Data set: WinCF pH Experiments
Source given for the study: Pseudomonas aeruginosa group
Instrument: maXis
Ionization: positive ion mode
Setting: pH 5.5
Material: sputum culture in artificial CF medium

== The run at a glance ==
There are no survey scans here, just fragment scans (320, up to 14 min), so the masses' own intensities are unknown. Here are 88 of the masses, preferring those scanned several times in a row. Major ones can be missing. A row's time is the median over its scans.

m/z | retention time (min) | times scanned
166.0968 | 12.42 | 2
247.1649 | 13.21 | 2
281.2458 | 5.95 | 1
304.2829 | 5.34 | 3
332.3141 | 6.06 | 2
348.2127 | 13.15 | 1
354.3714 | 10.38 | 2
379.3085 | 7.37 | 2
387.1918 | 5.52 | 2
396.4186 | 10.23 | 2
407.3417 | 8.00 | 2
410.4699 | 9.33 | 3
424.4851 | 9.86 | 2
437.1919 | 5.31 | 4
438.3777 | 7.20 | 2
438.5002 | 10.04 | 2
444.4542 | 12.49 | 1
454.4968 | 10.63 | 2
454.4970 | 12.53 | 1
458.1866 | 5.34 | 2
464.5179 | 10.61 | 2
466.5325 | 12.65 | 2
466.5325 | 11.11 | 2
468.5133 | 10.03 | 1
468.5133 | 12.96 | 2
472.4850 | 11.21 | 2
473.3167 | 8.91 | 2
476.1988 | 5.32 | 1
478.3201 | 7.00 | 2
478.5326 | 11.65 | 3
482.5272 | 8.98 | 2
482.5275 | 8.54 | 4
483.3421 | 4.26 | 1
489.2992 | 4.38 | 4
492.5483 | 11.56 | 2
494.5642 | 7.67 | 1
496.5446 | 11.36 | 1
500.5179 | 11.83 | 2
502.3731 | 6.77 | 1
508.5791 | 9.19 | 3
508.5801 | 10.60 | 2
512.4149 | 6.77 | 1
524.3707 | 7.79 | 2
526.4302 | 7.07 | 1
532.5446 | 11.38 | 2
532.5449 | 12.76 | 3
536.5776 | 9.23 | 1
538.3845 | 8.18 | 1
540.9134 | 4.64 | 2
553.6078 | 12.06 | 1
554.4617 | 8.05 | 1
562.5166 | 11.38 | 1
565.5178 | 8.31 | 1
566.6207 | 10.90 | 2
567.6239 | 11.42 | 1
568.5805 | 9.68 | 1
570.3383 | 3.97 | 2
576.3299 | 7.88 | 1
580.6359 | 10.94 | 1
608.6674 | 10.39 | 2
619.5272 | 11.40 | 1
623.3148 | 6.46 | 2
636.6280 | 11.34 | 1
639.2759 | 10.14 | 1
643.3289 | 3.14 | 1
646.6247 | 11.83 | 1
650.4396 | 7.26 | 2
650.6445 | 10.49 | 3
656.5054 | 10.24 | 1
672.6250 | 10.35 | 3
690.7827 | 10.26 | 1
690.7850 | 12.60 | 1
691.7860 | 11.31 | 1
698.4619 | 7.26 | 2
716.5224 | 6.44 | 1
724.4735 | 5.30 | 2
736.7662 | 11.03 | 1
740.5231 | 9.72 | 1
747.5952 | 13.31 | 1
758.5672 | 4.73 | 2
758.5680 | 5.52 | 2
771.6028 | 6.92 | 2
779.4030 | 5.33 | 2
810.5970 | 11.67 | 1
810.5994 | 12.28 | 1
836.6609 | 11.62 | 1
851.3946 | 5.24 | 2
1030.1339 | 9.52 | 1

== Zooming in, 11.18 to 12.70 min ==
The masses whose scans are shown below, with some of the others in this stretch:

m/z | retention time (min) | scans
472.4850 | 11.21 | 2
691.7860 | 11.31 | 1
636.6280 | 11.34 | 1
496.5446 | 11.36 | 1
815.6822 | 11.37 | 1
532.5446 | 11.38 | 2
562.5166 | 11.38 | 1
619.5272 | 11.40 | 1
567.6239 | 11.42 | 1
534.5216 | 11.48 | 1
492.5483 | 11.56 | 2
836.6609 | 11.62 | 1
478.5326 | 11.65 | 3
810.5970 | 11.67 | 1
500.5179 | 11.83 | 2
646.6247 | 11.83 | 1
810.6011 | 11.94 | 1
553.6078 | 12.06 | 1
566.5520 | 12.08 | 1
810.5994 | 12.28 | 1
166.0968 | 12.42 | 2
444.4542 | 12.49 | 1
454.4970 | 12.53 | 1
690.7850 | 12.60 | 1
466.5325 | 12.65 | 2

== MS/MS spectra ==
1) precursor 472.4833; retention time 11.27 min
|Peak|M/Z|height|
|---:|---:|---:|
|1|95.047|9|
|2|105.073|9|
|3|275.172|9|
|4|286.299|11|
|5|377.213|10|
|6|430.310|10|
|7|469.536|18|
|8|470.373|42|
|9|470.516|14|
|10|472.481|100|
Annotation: No confident formula. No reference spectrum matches.

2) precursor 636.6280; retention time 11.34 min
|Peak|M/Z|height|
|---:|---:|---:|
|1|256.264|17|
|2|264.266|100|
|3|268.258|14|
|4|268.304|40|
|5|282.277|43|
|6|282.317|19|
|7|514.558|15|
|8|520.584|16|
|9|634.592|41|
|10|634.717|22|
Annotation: Level 3: Cer 18:1;O2/23:0 | C41H81NO3 | [M+H]+.
Annotated peaks:
520.584 C36H74N+
256.264 C16H34NO+

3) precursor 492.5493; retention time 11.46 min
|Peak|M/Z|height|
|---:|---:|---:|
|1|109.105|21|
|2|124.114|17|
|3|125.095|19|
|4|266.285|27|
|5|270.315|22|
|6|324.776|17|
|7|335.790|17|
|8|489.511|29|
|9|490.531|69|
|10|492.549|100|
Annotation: Tentative composition C34H70N+. Much of the strong signal is not assigned to this ion.

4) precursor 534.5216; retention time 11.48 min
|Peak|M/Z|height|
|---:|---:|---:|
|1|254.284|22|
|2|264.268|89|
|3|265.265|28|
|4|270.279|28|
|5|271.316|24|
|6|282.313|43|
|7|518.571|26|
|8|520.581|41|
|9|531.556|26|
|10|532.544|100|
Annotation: [M+H-H2O]+ of Cer 18:1;O2/17:0, C35H69NO3 (rule-based lipid annotation).
Annotated peaks:
270.279 C17H36NO+
264.268 C18H34N+
254.284 C17H36N+

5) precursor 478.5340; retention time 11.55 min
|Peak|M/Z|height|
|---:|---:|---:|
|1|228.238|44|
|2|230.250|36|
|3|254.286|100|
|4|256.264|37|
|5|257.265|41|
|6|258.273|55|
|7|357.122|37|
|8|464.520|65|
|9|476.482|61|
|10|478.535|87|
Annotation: Tentative composition C33H68N+. Much of the strong signal is not assigned to this ion.

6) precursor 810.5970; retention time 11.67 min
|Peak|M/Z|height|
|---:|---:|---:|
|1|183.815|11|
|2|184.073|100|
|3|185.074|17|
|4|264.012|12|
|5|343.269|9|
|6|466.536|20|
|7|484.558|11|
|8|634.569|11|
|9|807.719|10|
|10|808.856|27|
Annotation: phosphatidylcholine; PC 38:4; C46H84NO8P; [M+H]+.
Annotated peaks:
466.536 C32H68N+

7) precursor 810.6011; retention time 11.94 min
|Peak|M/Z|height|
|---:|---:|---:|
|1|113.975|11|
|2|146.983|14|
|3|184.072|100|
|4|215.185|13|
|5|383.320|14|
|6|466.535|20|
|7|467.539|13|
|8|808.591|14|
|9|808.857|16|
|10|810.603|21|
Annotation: Likely the lipid PC 38:4 (C46H84NO8P, [M+H]+).
Annotated peaks:
810.603 C46H85NO8P+ precursor
466.535 C32H68N+
383.320 C26H41NO+•

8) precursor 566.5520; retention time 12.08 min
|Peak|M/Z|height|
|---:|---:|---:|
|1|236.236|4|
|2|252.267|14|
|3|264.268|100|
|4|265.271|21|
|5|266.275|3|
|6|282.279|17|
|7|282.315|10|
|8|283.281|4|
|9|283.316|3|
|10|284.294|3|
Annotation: [M+H]+ of Cer 18:1;O2/18:0, C36H71NO3 (rule-based lipid annotation).
Annotated peaks:
282.315 C19H40N+
282.279 C18H36NO+
264.268 C18H34N+
252.267 C17H34N+
236.236 C16H30N+

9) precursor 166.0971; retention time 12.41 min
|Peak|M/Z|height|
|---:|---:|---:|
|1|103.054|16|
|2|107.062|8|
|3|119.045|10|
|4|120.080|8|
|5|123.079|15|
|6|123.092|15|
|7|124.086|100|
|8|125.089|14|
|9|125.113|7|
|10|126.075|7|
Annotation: Tentative composition C8H12N3O+.
Candidates for C8H11N3O [M+H]+, with the chance of each:
CC(=O)Nc1cc(C)cc(N)n1 (in silico): 0.11
other: 0.89
Annotated peaks:
124.086 C6H10N3+
123.092 C7H11N2+

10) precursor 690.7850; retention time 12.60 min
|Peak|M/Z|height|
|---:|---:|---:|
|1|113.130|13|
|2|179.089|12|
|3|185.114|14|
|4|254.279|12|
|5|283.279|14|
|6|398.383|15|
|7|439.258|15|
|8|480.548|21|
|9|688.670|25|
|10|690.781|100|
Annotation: Tentative composition C48H100N+. Much of the strong signal is not assigned to this ion.

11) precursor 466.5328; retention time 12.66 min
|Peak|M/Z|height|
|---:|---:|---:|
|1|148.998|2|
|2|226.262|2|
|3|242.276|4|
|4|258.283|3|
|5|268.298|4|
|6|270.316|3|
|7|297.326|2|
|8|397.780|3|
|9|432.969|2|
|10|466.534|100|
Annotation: Tentative composition C32H68N+. A better scan would help confirm this.

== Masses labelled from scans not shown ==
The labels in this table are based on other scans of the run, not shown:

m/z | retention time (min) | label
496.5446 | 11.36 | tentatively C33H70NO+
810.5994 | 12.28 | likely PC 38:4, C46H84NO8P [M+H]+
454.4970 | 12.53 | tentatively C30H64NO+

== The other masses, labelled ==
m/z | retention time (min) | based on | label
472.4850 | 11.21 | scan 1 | unassigned
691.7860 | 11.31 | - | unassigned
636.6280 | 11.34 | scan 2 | Cer 18:1;O2/23:0, C41H81NO3 [M+H]+
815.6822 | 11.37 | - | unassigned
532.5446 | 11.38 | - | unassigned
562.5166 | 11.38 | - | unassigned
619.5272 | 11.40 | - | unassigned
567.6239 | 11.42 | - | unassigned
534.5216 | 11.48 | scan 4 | Cer 18:1;O2/17:0, C35H69NO3 [M+H-H2O]+
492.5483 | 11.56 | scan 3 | tentatively C34H70N+ (the spectrum may be mixed)
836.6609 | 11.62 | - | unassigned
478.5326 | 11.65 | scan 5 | tentatively C33H68N+ (the spectrum may be mixed)
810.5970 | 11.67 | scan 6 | PC 38:4, C46H84NO8P [M+H]+
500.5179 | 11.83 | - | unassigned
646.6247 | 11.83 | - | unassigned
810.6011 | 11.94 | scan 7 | likely PC 38:4, C46H84NO8P [M+H]+
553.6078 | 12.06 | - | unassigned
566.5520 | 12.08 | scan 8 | Cer 18:1;O2/18:0, C36H71NO3 [M+H]+
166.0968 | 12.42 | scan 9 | tentatively C8H12N3O+
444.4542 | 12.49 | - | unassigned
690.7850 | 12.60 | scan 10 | tentatively C48H100N+ (the spectrum may be mixed)
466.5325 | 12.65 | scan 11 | tentatively C32H68N+